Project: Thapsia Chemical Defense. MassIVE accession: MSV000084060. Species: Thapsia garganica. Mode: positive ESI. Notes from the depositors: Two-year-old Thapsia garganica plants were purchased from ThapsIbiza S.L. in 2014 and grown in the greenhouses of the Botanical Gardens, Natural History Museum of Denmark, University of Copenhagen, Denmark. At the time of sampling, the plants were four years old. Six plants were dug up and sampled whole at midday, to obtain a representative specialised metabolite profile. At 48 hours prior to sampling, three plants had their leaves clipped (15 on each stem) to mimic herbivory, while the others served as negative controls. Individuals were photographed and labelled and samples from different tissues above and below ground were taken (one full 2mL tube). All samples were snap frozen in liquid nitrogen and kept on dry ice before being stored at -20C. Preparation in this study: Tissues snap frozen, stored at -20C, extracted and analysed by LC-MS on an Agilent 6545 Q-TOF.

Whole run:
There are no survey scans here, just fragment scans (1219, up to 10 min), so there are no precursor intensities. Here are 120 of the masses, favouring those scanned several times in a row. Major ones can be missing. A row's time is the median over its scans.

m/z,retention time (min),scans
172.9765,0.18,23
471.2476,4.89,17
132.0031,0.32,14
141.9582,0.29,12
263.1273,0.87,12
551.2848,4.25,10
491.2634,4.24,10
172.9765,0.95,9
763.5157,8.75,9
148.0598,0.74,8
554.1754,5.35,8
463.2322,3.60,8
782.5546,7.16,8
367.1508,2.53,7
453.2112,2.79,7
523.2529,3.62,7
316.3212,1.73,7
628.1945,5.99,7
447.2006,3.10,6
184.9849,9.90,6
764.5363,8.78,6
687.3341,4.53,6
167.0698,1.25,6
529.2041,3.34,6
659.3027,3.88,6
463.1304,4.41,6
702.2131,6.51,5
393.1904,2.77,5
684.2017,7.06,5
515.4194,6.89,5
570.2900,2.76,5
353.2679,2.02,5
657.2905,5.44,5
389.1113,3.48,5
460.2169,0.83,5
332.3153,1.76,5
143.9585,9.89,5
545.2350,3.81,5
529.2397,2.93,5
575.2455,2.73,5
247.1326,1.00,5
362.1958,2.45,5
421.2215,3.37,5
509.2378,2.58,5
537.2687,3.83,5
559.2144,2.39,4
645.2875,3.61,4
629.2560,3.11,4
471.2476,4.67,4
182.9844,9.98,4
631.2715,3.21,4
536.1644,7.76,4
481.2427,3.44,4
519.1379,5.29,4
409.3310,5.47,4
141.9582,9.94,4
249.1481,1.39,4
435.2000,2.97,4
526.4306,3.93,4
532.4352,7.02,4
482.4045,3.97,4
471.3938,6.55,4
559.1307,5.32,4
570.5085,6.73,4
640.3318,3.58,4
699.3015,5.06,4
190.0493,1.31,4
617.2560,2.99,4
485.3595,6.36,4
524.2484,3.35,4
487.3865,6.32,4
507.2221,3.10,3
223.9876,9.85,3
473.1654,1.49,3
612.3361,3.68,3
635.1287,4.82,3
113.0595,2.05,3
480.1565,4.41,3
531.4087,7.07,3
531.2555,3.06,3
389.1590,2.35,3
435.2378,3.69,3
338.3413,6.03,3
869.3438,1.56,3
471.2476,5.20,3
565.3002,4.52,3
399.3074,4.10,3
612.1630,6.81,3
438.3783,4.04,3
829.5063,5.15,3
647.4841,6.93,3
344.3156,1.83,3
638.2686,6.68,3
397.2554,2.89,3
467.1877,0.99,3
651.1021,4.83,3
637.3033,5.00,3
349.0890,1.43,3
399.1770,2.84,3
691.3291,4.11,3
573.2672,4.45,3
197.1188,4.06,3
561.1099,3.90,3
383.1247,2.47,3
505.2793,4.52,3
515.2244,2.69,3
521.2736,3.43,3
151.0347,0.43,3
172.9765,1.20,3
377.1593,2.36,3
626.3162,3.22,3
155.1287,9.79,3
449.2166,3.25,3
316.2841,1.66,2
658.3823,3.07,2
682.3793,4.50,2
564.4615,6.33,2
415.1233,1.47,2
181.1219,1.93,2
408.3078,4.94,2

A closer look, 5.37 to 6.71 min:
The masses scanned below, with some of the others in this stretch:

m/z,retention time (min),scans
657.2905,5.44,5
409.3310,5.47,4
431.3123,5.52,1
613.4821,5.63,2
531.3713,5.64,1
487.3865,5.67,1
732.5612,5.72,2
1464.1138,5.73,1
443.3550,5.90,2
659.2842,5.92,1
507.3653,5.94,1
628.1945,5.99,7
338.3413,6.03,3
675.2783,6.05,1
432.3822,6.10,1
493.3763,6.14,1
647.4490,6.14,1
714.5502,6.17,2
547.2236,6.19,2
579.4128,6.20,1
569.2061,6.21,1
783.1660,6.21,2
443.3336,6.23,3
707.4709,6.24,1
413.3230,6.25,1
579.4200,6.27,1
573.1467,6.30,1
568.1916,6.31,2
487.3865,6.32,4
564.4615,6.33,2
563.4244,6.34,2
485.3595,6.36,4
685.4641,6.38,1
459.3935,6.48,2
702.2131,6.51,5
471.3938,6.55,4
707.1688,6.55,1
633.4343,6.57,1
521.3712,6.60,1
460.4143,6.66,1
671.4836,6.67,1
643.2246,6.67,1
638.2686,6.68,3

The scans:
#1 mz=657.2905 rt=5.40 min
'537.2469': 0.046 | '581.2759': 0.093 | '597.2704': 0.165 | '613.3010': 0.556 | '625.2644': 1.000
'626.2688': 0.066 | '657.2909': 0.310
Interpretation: Tentative composition C36H41N4O8+. A better scan would help confirm this.
Annotated peaks: 581.2759 = C34H37N4O5+ (C2H4O3 lost); 597.2704 = C34H37N4O6+ (C2H4O2 lost); 613.3010 = C35H41N4O6+ (CO2 lost); 625.2644 = C35H37N4O7+ (CH4O lost); 657.2909 = C36H41N4O8+ precursor

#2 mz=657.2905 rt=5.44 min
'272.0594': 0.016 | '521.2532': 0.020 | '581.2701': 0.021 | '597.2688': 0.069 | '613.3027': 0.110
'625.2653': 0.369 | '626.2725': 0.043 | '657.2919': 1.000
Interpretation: Tentative composition C36H41N4O8+. A better scan would help confirm this.
Annotated peaks: 597.2688 = C34H37N4O6+ (C2H4O2 lost); 613.3027 = C35H41N4O6+ (CO2 lost); 625.2653 = C35H37N4O7+ (CH4O lost); 626.2725 = C35H38N4O7+•; 657.2919 = C36H41N4O8+ precursor

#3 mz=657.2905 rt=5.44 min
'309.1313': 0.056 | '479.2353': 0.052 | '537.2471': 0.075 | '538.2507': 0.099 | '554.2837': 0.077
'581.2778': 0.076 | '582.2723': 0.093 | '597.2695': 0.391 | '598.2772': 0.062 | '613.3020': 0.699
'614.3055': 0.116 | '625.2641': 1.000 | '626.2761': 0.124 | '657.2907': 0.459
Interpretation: Tentative composition C36H41N4O8+. A better scan would help confirm this.
Annotated peaks: 309.1313 = C16H21O6+; 479.2353 = C24H35N2O8+; 538.2507 = C29H36N3O7+; 581.2778 = C34H37N4O5+ (C2H4O3 lost); 597.2695 = C34H37N4O6+ (C2H4O2 lost); 613.3020 = C35H41N4O6+ (CO2 lost); 625.2641 = C35H37N4O7+ (CH4O lost); 626.2761 = C35H38N4O7+•; 657.2907 = C36H41N4O8+ precursor

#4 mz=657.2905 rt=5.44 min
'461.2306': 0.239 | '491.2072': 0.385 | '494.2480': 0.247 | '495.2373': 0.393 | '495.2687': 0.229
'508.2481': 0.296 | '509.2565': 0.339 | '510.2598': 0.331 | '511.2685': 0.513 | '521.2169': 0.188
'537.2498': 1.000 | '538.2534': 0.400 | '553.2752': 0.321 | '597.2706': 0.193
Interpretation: Tentative composition C36H41N4O8+. A better scan would help confirm this.
Annotated peaks: 495.2373 = C30H31N4O3+; 508.2481 = C33H34NO4+; 597.2706 = C34H37N4O6+ (C2H4O2 lost)

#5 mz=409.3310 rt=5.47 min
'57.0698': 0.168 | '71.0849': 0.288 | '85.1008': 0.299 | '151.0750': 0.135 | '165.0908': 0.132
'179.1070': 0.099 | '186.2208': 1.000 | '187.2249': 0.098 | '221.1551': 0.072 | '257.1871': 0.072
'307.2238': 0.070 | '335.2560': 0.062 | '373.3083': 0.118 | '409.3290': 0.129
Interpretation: Tentative composition C25H45O4+.
Annotated peaks: 57.0698 = C4H9+; 71.0849 = C5H11+; 85.1008 = C6H13+; 151.0750 = C9H11O2+; 165.0908 = C10H13O2+; 179.1070 = C11H15O2+; 307.2238 = C19H31O3+; 335.2560 = C21H35O3+ (C4H10O lost); 373.3083 = C25H41O2+ (2 H2O lost); 409.3290 = C25H45O4+ precursor

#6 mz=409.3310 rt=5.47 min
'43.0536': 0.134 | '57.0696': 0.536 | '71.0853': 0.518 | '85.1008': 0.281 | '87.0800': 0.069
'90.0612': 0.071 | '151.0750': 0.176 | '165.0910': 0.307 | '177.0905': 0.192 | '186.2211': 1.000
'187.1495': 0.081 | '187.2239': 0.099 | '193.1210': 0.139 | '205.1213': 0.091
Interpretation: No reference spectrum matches. No formula scored well. By mass alone: 85.1008 C6H13+, 71.0853 C5H11+, 57.0696 C4H9+, 43.0536 C3H7+.

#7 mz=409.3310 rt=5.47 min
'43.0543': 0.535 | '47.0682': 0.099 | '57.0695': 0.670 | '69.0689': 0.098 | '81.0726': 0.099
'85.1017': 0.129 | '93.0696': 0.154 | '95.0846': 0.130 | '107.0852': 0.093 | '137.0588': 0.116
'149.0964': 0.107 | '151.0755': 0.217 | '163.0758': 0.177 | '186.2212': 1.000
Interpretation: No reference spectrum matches. No formula scored well. By mass alone: 149.0964 C10H13O+, 107.0852 C8H11+, 93.0696 C7H9+, 85.1017 C6H13+, 69.0689 C5H9+, 57.0695 C4H9+, 43.0543 C3H7+.

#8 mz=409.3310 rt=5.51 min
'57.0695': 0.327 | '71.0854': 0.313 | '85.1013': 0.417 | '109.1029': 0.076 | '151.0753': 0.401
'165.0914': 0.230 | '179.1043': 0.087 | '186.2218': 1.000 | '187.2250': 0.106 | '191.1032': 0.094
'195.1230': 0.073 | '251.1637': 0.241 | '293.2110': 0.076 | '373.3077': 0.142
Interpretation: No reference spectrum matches. No formula scored well. Losses from the precursor: 2 H2O to 373.3077. By mass alone: 85.1013 C6H13+, 71.0854 C5H11+, 57.0695 C4H9+.

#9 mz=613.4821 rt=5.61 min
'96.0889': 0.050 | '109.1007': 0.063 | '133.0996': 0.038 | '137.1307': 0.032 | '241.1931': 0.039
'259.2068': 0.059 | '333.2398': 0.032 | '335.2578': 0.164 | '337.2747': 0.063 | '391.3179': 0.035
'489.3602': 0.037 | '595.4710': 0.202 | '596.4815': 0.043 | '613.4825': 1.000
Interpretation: Tentative composition C39H65O5+.
Annotated peaks: 109.1007 = C8H13+; 241.1931 = C18H25+; 259.2068 = C18H27O+; 333.2398 = C21H33O3+; 335.2578 = C21H35O3+; 337.2747 = C21H37O3+; 391.3179 = C25H43O3+; 595.4710 = C39H63O4+ (H2O lost); 596.4815 = C39H64O4+•; 613.4825 = C39H65O5+ precursor

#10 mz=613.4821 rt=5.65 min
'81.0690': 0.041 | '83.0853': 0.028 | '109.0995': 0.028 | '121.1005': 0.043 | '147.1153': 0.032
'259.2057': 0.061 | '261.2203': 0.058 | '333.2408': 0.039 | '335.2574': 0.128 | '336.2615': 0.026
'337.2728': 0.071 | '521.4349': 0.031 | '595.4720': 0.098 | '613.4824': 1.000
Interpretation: Composition C39H65O5+; not identified further. Class: Glycerolipids.
Annotated peaks: 81.0690 = C6H9+; 83.0853 = C6H11+; 121.1005 = C9H13+; 147.1153 = C11H15+; 259.2057 = C18H27O+; 261.2203 = C18H29O+; 333.2408 = C21H33O3+; 335.2574 = C21H35O3+; 337.2728 = C21H37O3+; 521.4349 = C36H57O2+ (C3H8O3 lost); 595.4720 = C39H63O4+ (H2O lost); 613.4824 = C39H65O5+ precursor

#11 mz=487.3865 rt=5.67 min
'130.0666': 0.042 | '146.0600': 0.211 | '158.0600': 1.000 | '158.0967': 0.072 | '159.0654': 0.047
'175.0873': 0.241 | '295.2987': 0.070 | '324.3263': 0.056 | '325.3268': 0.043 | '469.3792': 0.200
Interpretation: Ion C30H51N2O3+, likely [M+H]+ of C30H50N2O3; structure open.
Structure candidates for C30H50N2O3 [M+H]+, most likely first: CCCCCCCCCCCCCCCCCCCC(=O)NCCC1(O)C(=O)Nc2ccccc21 (in silico), p=0.15; other, p=0.85
Annotated peaks: 146.0600 = C9H8NO+; 158.0600 = C10H8NO+; 158.0967 = C11H12N+; 175.0873 = C10H11N2O+; 295.2987 = C20H39O+; 324.3263 = C21H42NO+; 469.3792 = C30H49N2O2+ (H2O lost)

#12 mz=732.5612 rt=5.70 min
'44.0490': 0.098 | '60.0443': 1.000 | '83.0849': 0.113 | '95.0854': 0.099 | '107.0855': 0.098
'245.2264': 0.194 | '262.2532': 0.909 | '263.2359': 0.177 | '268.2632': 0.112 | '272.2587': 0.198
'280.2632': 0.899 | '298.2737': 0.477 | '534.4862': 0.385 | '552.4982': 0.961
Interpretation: Ion C40H78NO10+, likely [M+H]+ of C40H77NO10; structure open. Class: Sphingolipids.
Annotated peaks: 44.0490 = C2H6N+; 60.0443 = C2H6NO+; 83.0849 = C6H11+; 95.0854 = C7H11+; 107.0855 = C8H11+; 245.2264 = C18H29+; 262.2532 = C18H32N+; 263.2359 = C18H31O+; 268.2632 = C17H34NO+; 272.2587 = C16H34NO2+; 280.2632 = C18H34NO+; 298.2737 = C18H36NO2+; 534.4862 = C34H64NO3+; 552.4982 = C34H66NO4+

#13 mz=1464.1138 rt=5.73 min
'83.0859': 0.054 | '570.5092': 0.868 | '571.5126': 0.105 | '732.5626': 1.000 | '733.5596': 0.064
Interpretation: Elutes with scan 12, and the two masses fit one molecule, C40H77NO10, as [M+H]+ there and [2M+H]+ here. So this ion is probably C80H155N2O20+.

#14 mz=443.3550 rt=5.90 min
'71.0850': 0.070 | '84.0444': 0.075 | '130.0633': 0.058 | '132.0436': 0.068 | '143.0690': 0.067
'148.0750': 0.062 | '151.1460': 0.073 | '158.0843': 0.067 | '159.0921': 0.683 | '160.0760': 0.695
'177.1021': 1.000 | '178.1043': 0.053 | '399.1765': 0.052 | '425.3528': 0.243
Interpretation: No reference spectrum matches. No formula scored well. By mass alone: 84.0444 C4H6NO+, 71.0850 C5H11+.

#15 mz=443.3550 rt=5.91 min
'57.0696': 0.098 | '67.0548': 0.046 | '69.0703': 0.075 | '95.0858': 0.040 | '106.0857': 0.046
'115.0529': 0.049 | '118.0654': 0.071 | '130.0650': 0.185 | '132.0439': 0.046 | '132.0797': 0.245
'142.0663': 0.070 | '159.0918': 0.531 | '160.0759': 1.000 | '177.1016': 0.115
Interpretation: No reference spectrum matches. No formula scored well. By mass alone: 130.0650 C9H8N+, 118.0654 C8H8N+, 69.0703 C5H9+, 57.0696 C4H9+. Commonly read as 130.0650 (indole methylene), though other structures fit.

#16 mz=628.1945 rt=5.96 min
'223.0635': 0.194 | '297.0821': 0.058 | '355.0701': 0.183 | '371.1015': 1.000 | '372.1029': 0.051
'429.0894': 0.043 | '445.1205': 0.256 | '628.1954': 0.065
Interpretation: Likely siloxane background ion.

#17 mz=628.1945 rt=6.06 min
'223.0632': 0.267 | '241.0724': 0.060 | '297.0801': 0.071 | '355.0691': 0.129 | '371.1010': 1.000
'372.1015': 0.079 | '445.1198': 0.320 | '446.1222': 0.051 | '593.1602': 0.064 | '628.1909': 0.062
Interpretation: Likely siloxane background ion.

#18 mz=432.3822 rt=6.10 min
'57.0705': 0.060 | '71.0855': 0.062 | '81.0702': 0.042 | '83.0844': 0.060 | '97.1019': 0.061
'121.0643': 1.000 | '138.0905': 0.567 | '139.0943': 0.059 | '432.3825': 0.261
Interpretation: Likely N-[2-(4-hydroxyphenyl)ethyl]icosanamide, CCCCCCCCCCCCCCCCCCCC(=O)NCCc1ccc(O)cc1 or a close isomer (C28H49NO2, [M+H]+). Class: Phenols.
Structure candidates for C28H49NO2 [M+H]+, most likely first: N-[2-(4-hydroxyphenyl)ethyl]icosanamide, CCCCCCCCCCCCCCCCCCCC(=O)NCCc1ccc(O)cc1, p=0.49; other, p=0.51
Annotated peaks: 57.0705 = C4H9+; 71.0855 = C5H11+; 81.0702 = C6H9+; 83.0844 = C6H11+; 97.1019 = C7H13+; 121.0643 = C8H9O+; 138.0905 = C8H12NO+; 432.3825 = C28H50NO2+ precursor

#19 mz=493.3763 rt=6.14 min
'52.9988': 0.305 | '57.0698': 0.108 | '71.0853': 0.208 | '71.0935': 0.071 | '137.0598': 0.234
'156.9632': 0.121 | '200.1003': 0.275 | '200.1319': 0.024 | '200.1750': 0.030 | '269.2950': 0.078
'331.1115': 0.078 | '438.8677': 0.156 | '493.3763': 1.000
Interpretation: Likely N-arachinoyl-5-hydroxytryptamide, CCCCCCCCCCCCCCCCCCCC(=O)NCCc1c[nH]c2ccc(O)cc12 or a close isomer (C30H50N2O2, [M+Na]+). Class: Indoles and derivatives. This ion alone may not settle the call.
Annotated peaks: 52.9988 = CH2NaO+; 57.0698 = C4H9+; 71.0853 = C5H11+; 137.0598 = C8H9O2+; 269.2950 = C17H37N2+; 493.3763 = C30H50N2NaO2+ precursor

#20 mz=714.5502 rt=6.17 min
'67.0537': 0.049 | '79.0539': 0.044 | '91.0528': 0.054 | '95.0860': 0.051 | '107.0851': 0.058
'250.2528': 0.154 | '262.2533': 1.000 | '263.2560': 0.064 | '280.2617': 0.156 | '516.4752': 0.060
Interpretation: A weak lead: HexCer 34:2;O3, C40H75NO9, [M+H]+.
Annotated peaks: 67.0537 = C5H7+; 79.0539 = C6H7+; 91.0528 = C7H7+; 95.0860 = C7H11+; 107.0851 = C8H11+; 250.2528 = C17H32N+; 262.2533 = C18H32N+; 280.2617 = C18H34NO+; 516.4752 = C34H62NO2+

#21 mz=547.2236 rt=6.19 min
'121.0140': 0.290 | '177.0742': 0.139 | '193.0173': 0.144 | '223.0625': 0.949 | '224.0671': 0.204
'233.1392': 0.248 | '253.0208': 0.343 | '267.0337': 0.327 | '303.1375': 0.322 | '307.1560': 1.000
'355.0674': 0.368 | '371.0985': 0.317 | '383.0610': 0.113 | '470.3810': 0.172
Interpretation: Likely siloxane background ion.

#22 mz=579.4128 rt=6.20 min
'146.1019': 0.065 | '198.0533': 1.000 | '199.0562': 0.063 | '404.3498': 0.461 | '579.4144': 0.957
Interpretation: Probably PE O-24:2, C29H56NO7P, as [M+NH4]+.
Annotated peaks: 404.3498 = C26H46NO2+; 579.4144 = C29H60N2O7P+ precursor

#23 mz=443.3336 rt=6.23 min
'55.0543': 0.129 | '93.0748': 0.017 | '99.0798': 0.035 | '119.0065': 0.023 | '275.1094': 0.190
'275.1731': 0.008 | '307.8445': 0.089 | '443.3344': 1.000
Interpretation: Tentative composition C23H48NaO6+. A better scan would help confirm this.

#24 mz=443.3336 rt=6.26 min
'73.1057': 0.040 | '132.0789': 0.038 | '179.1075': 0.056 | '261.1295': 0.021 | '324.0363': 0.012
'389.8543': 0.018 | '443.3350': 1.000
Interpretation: Tentative composition C23H48NaO6+. A better scan would help confirm this.
Structure candidates for C23H48O6 [M+Na]+, most likely first: 2-[2-[2-[2-(2-tridecoxyethoxy)ethoxy]ethoxy]ethoxy]ethanol, CCCCCCCCCCCCCOCCOCCOCCOCCOCCO, p=0.20; CC(C)CCCCCCCCCCOCCOCCOCCOCCOCCO, p=0.04; other, p=0.76
Annotated peaks: 179.1075 = C11H15O2+; 261.1295 = C10H22NaO6+; 443.3350 = C23H48NaO6+ precursor

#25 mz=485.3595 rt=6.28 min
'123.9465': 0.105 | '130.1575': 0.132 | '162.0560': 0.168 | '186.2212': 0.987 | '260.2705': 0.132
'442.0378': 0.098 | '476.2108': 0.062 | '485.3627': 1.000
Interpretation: Tentative composition C29H50NaO4+. This ion alone may not settle the call. Some main peaks are unassigned, so the spectrum may be mixed.

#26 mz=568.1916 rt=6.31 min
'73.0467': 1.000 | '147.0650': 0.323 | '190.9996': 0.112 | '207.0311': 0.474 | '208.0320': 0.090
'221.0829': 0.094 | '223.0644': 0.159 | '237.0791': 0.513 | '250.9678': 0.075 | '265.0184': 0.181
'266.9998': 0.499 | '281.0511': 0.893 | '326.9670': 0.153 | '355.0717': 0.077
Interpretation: Likely siloxane background ion.

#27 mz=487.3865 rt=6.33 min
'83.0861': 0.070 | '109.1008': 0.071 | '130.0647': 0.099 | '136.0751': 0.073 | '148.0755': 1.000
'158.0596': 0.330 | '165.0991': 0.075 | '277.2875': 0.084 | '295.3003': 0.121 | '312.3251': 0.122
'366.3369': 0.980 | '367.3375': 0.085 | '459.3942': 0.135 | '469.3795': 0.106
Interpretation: Ion C30H51N2O3+, likely [M+H]+ of C30H50N2O3; structure open.
Structure candidates for C30H50N2O3 [M+H]+, most likely first: CCCCCCCCCCCCCCCCCCCC(=O)NCCC(=O)c1ccccc1NC=O (in silico), p=0.11; other, p=0.89
Annotated peaks: 83.0861 = C6H11+; 109.1008 = C8H13+; 130.0647 = C9H8N+; 136.0751 = C8H10NO+; 148.0755 = C9H10NO+; 158.0596 = C10H8NO+; 277.2875 = C20H37+; 295.3003 = C20H39O+; 312.3251 = C20H42NO+; 366.3369 = C23H44NO2+; 459.3942 = C29H51N2O2+ (CO lost); 469.3795 = C30H49N2O2+ (H2O lost)

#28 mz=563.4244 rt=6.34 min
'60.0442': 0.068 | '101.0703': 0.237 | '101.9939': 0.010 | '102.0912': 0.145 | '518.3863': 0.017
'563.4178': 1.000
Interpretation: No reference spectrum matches. No formula scored well. By mass alone: 101.0703 C4H9N2O+, 60.0442 C2H6NO+.

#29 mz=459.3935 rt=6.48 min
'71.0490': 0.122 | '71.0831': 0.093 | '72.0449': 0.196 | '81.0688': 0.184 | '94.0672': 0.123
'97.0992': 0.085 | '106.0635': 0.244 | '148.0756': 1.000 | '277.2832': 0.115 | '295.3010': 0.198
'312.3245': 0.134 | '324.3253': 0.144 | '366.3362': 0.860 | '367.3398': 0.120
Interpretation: Tentative composition C29H51N2O2+.
Annotated peaks: 71.0490 = C4H7O+; 72.0449 = C3H6NO+; 81.0688 = C6H9+; 148.0756 = C9H10NO+; 312.3245 = C20H42NO+; 324.3253 = C21H42NO+; 366.3362 = C23H44NO2+ (C6H7N lost)

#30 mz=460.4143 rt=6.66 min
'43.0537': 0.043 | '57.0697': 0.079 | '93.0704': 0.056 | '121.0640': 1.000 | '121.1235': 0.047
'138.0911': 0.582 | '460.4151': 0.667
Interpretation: Likely N-Docosanoyltyramine, CCCCCCCCCCCCCCCCCCCCCC(=O)NCCc1ccc(O)cc1 or a close isomer (C30H53NO2, [M+H]+). Class: Phenols.
Structure candidates for C30H53NO2 [M+H]+, most likely first: N-Docosanoyltyramine, CCCCCCCCCCCCCCCCCCCCCC(=O)NCCc1ccc(O)cc1, p=0.45; other, p=0.55
Annotated peaks: 43.0537 = C3H7+; 57.0697 = C4H9+; 93.0704 = C7H9+; 121.0640 = C8H9O+; 138.0911 = C8H12NO+; 460.4151 = C30H54NO2+ precursor

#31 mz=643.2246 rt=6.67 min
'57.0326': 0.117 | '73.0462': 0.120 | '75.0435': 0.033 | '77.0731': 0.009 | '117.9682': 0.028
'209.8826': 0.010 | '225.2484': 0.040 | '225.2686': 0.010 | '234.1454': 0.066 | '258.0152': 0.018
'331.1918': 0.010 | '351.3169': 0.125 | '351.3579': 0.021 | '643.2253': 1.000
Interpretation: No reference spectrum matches. No formula scored well. By mass alone: 75.0435 C3H7O2+, 57.0326 C3H5O+.

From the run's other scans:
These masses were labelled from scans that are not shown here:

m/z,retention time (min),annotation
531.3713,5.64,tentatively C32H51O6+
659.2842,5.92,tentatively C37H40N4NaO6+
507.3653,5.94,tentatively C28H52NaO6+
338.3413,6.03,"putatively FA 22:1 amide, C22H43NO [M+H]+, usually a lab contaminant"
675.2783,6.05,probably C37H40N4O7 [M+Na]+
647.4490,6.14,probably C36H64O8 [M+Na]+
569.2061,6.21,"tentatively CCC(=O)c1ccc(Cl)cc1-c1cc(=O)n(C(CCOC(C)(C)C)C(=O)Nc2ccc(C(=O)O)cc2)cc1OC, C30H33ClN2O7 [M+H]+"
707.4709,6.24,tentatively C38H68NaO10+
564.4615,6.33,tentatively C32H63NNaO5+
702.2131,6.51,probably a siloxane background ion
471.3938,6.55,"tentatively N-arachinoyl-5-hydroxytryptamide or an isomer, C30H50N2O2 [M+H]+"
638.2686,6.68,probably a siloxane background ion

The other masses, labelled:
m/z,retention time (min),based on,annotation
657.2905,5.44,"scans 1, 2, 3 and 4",tentatively C36H41N4O8+
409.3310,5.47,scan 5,tentatively C25H45O4+
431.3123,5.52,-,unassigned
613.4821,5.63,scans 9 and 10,tentatively C39H65O5+
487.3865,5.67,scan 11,probably C30H50N2O3 [M+H]+
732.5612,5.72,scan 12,probably C40H77NO10 [M+H]+
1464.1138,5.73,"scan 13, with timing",probably [2M+H]+ of the molecule that gives 732.5612 (C40H77NO10)
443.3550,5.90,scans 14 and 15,unassigned
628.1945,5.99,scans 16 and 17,probably a siloxane background ion
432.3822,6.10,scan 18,"likely N-[2-(4-hydroxyphenyl)ethyl]icosanamide or an isomer, C28H49NO2 [M+H]+"
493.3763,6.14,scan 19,"likely N-arachinoyl-5-hydroxytryptamide or an isomer, C30H50N2O2 [M+Na]+"
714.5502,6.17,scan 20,"tentatively HexCer 34:2;O3, C40H75NO9 [M+H]+"
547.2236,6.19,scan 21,probably a siloxane background ion
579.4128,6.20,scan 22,"likely PE O-24:2, C29H56NO7P [M+NH4]+"
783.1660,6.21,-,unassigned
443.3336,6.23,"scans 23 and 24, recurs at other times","tentatively C23H48NaO6+ (perhaps background, or a peak's tail)"
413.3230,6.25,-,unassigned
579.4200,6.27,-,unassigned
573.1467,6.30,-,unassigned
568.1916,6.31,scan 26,probably a siloxane background ion
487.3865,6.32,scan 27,probably C30H50N2O3 [M+H]+
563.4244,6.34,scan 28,unassigned
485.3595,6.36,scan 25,tentatively C29H50NaO4+ (the spectrum may be mixed)
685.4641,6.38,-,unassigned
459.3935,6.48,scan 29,tentatively C29H51N2O2+
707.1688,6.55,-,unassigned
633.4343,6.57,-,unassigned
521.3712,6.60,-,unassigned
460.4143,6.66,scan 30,"likely N-Docosanoyltyramine or an isomer, C30H53NO2 [M+H]+"
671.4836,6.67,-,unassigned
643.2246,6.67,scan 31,unassigned

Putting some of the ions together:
- At 5.72 min, 2 masses probably come from one molecule, C40H77NO10: 732.5612 [M+H]+ and 1464.1138 [2M+H]+.